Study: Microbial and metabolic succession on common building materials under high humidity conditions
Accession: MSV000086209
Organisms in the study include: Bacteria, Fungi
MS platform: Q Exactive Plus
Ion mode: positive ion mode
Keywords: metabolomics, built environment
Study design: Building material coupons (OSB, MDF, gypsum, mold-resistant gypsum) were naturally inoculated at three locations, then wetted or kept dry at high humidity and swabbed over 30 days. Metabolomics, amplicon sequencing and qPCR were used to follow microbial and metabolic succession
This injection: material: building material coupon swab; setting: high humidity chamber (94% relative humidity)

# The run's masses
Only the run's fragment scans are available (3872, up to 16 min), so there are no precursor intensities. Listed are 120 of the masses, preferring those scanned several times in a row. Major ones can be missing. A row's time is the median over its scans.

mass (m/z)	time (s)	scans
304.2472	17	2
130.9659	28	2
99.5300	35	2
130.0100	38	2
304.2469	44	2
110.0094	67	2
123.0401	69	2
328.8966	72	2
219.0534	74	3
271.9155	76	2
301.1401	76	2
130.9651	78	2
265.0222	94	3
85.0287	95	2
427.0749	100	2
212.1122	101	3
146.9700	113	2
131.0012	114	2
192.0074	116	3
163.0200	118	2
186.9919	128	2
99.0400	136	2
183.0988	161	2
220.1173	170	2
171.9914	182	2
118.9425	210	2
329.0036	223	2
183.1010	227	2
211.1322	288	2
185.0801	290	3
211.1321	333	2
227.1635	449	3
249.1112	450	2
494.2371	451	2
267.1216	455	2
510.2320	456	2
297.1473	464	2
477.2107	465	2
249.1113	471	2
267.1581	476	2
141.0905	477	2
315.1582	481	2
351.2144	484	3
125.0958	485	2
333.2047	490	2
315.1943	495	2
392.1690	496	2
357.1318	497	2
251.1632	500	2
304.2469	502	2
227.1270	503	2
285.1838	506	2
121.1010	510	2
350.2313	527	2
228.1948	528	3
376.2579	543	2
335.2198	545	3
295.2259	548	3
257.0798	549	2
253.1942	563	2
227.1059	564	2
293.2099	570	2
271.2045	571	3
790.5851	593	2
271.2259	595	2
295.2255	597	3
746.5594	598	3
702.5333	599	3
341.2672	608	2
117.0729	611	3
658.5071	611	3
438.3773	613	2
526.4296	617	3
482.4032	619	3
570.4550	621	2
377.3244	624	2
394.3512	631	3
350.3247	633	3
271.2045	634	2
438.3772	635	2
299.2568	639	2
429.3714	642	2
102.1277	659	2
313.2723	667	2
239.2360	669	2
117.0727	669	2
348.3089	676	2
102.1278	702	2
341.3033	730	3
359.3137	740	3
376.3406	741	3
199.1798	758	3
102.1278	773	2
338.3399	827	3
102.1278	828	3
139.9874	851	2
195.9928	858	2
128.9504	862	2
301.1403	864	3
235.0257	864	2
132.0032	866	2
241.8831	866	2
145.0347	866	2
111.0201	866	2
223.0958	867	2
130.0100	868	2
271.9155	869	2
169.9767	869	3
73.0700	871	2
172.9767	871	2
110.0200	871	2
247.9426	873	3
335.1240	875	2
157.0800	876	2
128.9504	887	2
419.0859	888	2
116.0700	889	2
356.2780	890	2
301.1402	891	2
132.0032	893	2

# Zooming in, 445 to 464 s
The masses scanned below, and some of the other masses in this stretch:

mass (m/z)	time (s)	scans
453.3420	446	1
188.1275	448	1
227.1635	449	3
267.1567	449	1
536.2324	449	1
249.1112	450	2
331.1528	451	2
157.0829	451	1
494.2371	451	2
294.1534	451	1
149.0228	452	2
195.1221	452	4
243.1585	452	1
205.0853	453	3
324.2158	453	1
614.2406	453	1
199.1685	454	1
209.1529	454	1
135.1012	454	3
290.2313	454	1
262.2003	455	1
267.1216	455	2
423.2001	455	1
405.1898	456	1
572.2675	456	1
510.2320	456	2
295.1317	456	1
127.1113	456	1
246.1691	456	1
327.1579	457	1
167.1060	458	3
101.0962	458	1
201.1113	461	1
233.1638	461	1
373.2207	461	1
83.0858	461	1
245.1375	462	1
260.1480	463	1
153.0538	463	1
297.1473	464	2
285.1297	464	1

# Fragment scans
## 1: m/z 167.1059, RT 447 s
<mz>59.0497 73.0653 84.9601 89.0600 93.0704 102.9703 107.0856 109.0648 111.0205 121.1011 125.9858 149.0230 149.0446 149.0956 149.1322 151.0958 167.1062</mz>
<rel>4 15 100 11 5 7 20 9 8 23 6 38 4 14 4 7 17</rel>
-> Losses from the precursor: H2O to 149.0956, CH2O2 to 121.1011, C2H4O2 to 107.0856, C6H6 to 89.0600. Assigned product ions: 149.0956 C10H13O+, 121.1011 C9H13+, 107.0856 C8H11+, 73.0653 C4H9O+. Likely formula C10H14O2 ([M+H]+, ion C10H15O2+). Some main peaks are unassigned, so the spectrum may be mixed.

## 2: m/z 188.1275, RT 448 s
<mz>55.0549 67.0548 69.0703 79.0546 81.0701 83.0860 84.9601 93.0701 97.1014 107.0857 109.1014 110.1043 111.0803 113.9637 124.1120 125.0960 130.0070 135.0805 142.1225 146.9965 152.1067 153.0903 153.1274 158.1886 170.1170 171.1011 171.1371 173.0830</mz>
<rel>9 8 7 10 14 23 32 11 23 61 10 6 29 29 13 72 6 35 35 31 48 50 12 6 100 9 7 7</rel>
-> Losses from the precursor: H2O to 170.1170, H2O + NH3 to 153.0903, 2 H2O to 152.1067, CH2O2 to 142.1225. [M+H]+ of C9H17NO3; best candidate, uncertain: 9-amino-9-oxononanoic acid, NC(=O)CCCCCCCC(=O)O.
Candidates for C9H17NO3 [M+H]+, with the chance of each:
9-amino-9-oxononanoic acid, NC(=O)CCCCCCCC(=O)O (0.50)
8-amino-7-oxononanoic acid, CC(N)C(=O)CCCCCC(=O)O (0.07)
8-amino-2-methyl-8-oxooctanoic acid, CC(CCCCCC(N)=O)C(=O)O (0.05)
other (0.38)

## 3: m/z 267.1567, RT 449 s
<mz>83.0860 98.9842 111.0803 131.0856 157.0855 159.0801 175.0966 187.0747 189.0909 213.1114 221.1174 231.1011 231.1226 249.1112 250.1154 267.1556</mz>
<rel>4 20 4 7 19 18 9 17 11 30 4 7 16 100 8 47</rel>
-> Ion formula probably C15H23O4+. This spectrum alone may not be enough to confirm it. Some main peaks are unassigned, so the spectrum may be mixed.

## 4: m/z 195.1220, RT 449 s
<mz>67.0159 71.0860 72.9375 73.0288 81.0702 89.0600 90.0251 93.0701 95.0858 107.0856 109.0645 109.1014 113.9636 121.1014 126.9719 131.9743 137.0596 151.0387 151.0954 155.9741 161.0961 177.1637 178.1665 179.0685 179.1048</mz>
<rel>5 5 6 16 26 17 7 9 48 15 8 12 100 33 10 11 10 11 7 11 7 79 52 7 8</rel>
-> Assigned ions: 95.0858 C7H11+, 89.0600 C4H9O2+, 81.0702 C6H9+, 73.0288 C3H5O2+. Ion formula probably C8H19O5+. Some main peaks are unassigned, so the spectrum may be mixed.

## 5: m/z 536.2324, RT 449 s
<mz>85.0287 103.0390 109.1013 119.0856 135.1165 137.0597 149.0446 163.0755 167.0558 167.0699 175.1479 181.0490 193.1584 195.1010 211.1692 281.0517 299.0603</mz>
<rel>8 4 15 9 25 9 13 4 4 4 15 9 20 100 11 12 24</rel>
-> Low-mass fragments fit 135.1165 C10H15+, 119.0856 C9H11+, 109.1013 C8H13+, 85.0287 C4H5O2+.

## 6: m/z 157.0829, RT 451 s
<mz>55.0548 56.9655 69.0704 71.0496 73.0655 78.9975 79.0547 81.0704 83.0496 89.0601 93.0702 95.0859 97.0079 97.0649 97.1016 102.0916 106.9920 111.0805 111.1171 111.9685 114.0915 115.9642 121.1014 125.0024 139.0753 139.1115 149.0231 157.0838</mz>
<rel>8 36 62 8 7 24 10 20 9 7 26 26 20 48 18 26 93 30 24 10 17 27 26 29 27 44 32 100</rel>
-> Ion formula probably C6H14NaO3+. A better scan would help confirm this. Some main peaks are unassigned, so the spectrum may be mixed.

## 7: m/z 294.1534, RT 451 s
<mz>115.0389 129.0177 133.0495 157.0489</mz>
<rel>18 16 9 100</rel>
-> Fragment formulas: 157.0489 C7H9O4+, 133.0495 C5H9O4+, 129.0177 C5H5O4+, 115.0389 C5H7O3+. [M+NH4]+ of C12H20O7, probably Triethyl citrate, CCOC(=O)CC(O)(CC(=O)OCC)C(=O)OCC. Class: Carboxylic acids and derivatives.
Candidates for C12H20O7 [M+NH4]+, with the chance of each:
Triethyl citrate, CCOC(=O)CC(O)(CC(=O)OCC)C(=O)OCC (0.88)
other (0.12)

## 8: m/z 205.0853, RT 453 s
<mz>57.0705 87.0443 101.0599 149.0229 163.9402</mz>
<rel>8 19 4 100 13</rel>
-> Losses from the precursor: C4H8 to 149.0229. Assigned ions: 149.0229 C8H5O3+, 87.0443 C4H7O2+. [M+H-H2O]+ of C12H14O4; best candidate, uncertain: Monobutyl phthalate, CCCCOC(=O)c1ccccc1C(=O)O.
Candidates for C12H14O4 [M+H-H2O]+, with the chance of each:
Monobutyl phthalate, CCCCOC(=O)c1ccccc1C(=O)O (0.64)
other (0.36)

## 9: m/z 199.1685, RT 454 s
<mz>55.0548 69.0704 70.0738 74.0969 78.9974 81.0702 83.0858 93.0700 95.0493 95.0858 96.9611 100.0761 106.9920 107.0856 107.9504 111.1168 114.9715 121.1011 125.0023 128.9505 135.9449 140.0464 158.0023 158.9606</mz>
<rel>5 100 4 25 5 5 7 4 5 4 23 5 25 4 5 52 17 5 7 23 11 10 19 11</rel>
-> The ion is C12H23O2+. A better scan would help confirm this. Some main peaks are unassigned, so the spectrum may be mixed.

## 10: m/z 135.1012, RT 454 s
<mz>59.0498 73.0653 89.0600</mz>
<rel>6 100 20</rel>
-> Losses from the precursor: C2H6O to 89.0600. Fragment formulas: 89.0600 C4H9O2+, 73.0653 C4H9O+, 59.0498 C3H7O+. [M+H]+ of C6H14O3, probably 2-(2-Ethoxyethoxy)ethanol, CCOCCOCCO.
Candidates for C6H14O3 [M+H]+, with the chance of each:
2-(2-Ethoxyethoxy)ethanol, CCOCCOCCO (0.80)
other (0.20)

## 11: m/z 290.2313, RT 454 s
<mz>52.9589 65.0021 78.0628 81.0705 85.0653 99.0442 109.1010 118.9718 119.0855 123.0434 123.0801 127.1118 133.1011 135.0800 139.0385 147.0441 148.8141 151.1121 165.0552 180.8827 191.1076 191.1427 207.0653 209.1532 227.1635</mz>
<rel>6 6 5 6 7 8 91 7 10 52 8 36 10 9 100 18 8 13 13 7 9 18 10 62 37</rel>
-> Assigned ions: 227.1635 C13H23O3+, 209.1532 C13H21O2+, 191.1427 C13H19O+, 127.1118 C8H15O+, 123.0434 C7H7O2+, 109.1010 C8H13+. Ion formula probably C15H32NO4+.

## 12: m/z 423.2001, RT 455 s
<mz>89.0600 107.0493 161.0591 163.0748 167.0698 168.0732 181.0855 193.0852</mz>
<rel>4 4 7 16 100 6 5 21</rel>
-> Fragments: 193.0852 C11H13O3+, 181.0855 C10H13O3+, 167.0698 C9H11O3+, 163.0748 C10H11O2+, 161.0591 C10H9O2+, 89.0600 C4H9O2+. [M+H]+ of C22H30O8; best candidate, uncertain: 5,5'-Dimethoxysecoisolariciresinol, COc1cc(CC(CO)C(CO)Cc2cc(OC)c(O)c(OC)c2)cc(OC)c1O.
Candidates for C22H30O8 [M+H]+, with the chance of each:
5,5'-Dimethoxysecoisolariciresinol, COc1cc(CC(CO)C(CO)Cc2cc(OC)c(O)c(OC)c2)cc(OC)c1O (0.55)
COc1cc(CC(O)C(O)CC(O)CCc2cc(OC)c(O)c(OC)c2)ccc1O (0.04)
other (0.41)

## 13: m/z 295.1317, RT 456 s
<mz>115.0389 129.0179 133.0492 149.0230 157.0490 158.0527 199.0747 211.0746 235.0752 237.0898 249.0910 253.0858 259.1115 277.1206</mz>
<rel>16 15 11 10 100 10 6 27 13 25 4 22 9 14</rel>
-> Losses from the precursor: C3H6 to 253.0858. Ion formula probably C19H19O3+. Some main peaks are unassigned, so the spectrum may be mixed.

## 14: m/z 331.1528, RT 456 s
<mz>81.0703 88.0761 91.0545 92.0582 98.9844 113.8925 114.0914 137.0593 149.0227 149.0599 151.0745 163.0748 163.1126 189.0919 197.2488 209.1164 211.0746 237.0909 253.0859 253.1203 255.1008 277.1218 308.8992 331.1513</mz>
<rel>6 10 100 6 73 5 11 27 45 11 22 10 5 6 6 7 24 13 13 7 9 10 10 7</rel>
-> Fragments: 237.0909 C16H13O2+, 211.0746 C14H11O2+, 151.0745 C9H11O2+, 149.0227 C8H5O3+, 137.0593 C8H9O2+, 91.0545 C7H7+. Likely formula C19H22O5 ([M+H]+, ion C19H23O5+).

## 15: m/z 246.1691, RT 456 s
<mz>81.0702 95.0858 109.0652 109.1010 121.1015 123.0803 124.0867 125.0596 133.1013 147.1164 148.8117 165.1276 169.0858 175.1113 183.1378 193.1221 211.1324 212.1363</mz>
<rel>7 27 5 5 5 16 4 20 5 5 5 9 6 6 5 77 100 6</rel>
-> Fragment formulas: 211.1324 C12H19O3+, 193.1221 C12H17O2+, 125.0596 C7H9O2+, 95.0858 C7H11+. Likely formula C12H20O4 ([M+NH4]+, ion C12H24NO4+).

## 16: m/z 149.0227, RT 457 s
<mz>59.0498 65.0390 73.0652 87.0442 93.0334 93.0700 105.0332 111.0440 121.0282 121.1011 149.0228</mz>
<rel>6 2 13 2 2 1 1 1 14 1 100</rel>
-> Losses from the precursor: CO to 121.0282. Peaks explained: 121.0282 C7H5O2+, 93.0334 C6H5O+, 65.0390 C5H5+. The ion is C8H5O3+.

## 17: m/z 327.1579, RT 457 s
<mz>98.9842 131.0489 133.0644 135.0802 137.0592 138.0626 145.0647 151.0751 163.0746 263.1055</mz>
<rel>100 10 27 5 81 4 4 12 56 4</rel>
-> Fragments: 163.0746 C10H11O2+, 151.0751 C9H11O2+, 137.0592 C8H9O2+, 135.0802 C9H11O+, 133.0644 C9H9O+, 131.0489 C9H7O+. The ion is C20H23O4+.

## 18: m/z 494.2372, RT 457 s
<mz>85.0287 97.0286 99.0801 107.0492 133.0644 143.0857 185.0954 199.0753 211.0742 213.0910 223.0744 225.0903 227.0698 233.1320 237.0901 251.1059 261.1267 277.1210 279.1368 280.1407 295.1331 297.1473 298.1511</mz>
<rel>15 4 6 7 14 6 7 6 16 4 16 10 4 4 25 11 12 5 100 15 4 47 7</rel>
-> Assigned product ions: 297.1473 C19H21O3+, 237.0901 C16H13O2+, 223.0744 C15H11O2+. Likely formula C25H32O9 ([M+NH4]+, ion C25H36NO9+).

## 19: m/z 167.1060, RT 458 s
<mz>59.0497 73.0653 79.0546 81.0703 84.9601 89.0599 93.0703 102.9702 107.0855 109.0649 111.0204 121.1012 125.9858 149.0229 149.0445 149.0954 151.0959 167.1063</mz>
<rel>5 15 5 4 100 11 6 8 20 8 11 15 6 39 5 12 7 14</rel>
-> Losses from the precursor: H2O to 149.0954, CH2O2 to 121.1012, C2H4O2 to 107.0855, C6H6 to 89.0599. Assigned ions: 149.0954 C10H13O+, 121.1012 C9H13+, 107.0855 C8H11+, 73.0653 C4H9O+. Likely formula C10H14O2 ([M+H]+, ion C10H15O2+). Some main peaks are unassigned, so the spectrum may be mixed.

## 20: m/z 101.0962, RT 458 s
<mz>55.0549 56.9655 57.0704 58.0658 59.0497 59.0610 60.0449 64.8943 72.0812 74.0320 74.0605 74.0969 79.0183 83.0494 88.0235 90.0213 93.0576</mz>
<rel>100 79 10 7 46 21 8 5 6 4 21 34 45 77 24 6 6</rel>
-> Losses from the precursor: C3H6 to 59.0497, C2H6O to 55.0549. Ion formula probably C6H13O+. A better scan would help confirm this.

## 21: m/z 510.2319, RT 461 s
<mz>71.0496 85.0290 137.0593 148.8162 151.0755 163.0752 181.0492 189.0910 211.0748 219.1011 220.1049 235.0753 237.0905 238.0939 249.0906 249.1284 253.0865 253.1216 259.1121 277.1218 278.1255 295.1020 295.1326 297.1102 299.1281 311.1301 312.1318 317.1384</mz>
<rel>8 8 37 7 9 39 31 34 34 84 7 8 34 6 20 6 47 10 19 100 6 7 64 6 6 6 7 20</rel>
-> Fragments: 277.1218 C19H17O2+, 253.0865 C16H13O3+, 219.1011 C13H15O3+, 163.0752 C10H11O2+. Likely formula C25H32O10 ([M+NH4]+, ion C25H36NO10+).

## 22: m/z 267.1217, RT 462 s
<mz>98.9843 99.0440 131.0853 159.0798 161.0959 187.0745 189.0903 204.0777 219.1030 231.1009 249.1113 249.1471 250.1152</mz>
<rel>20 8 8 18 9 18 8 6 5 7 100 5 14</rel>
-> Assigned ions: 249.1113 C14H17O4+, 187.0745 C12H11O2+, 159.0798 C11H11O+. Likely formula C14H18O5 ([M+H]+, ion C14H19O5+).

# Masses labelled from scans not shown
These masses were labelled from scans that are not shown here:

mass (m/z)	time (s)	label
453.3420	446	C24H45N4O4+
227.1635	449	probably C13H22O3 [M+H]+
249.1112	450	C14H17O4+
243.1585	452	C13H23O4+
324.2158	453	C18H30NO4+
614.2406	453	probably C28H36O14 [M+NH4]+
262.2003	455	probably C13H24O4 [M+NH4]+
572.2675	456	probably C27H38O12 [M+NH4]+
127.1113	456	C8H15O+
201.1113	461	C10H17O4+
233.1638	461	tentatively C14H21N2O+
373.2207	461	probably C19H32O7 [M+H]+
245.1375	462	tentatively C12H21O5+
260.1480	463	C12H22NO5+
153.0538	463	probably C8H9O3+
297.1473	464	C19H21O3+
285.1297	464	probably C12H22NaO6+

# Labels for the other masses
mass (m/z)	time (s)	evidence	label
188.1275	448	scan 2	tentatively 9-amino-9-oxononanoic acid, C9H17NO3 [M+H]+
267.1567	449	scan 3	tentatively C15H23O4+ (the spectrum may be mixed)
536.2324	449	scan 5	unassigned
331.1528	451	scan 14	probably C19H22O5 [M+H]+
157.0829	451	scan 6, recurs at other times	tentatively C6H14NaO3+ (the spectrum may be mixed) (perhaps background, or a peak's tail)
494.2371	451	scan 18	probably C25H32O9 [M+NH4]+
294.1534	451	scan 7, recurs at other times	likely Triethyl citrate, C12H20O7 [M+NH4]+, usually a lab contaminant (perhaps background, or a peak's tail)
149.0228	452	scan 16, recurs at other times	probably C8H5O3+ (perhaps background, or a peak's tail)
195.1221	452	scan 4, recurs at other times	tentatively C8H19O5+ (the spectrum may be mixed) (perhaps background, or a peak's tail)
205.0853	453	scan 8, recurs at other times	tentatively Monobutyl phthalate, C12H14O4 [M+H-H2O]+, usually a lab contaminant (perhaps background, or a peak's tail)
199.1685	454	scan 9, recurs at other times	probably C12H23O2+ (the spectrum may be mixed) (perhaps background, or a peak's tail)
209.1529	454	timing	probably [M+H-2H2O]+ of the molecule that gives 262.2003 (C13H24O4)
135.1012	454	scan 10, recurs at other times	likely 2-(2-Ethoxyethoxy)ethanol, C6H14O3 [M+H]+, usually a lab contaminant (perhaps background, or a peak's tail)
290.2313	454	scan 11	tentatively C15H32NO4+
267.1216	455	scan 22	probably C14H18O5 [M+H]+
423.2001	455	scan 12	tentatively 5,5'-Dimethoxysecoisolariciresinol, C22H30O8 [M+H]+
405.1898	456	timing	probably [M+H-H2O]+ of the molecule that gives 423.2001 (tentatively 5,5'-Dimethoxysecoisolariciresinol)
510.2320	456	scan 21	probably C25H32O10 [M+NH4]+
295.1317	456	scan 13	tentatively C19H19O3+ (the spectrum may be mixed)
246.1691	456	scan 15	probably C12H20O4 [M+NH4]+
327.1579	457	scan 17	C20H23O4+
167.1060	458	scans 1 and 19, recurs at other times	probably C10H14O2 [M+H]+ (the spectrum may be mixed) (perhaps background, or a peak's tail)
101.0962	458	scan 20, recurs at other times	tentatively C6H13O+ (perhaps background, or a peak's tail)
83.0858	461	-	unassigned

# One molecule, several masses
- At 455 s, 2 masses probably come from one molecule, C13H24O4: 262.2003 [M+NH4]+ and 209.1529 [M+H-2H2O]+.
- At 455 s, 2 masses probably come from one molecule, tentatively 5,5'-Dimethoxysecoisolariciresinol (C22H30O8): 423.2001 [M+H]+ and 405.1898 [M+H-H2O]+.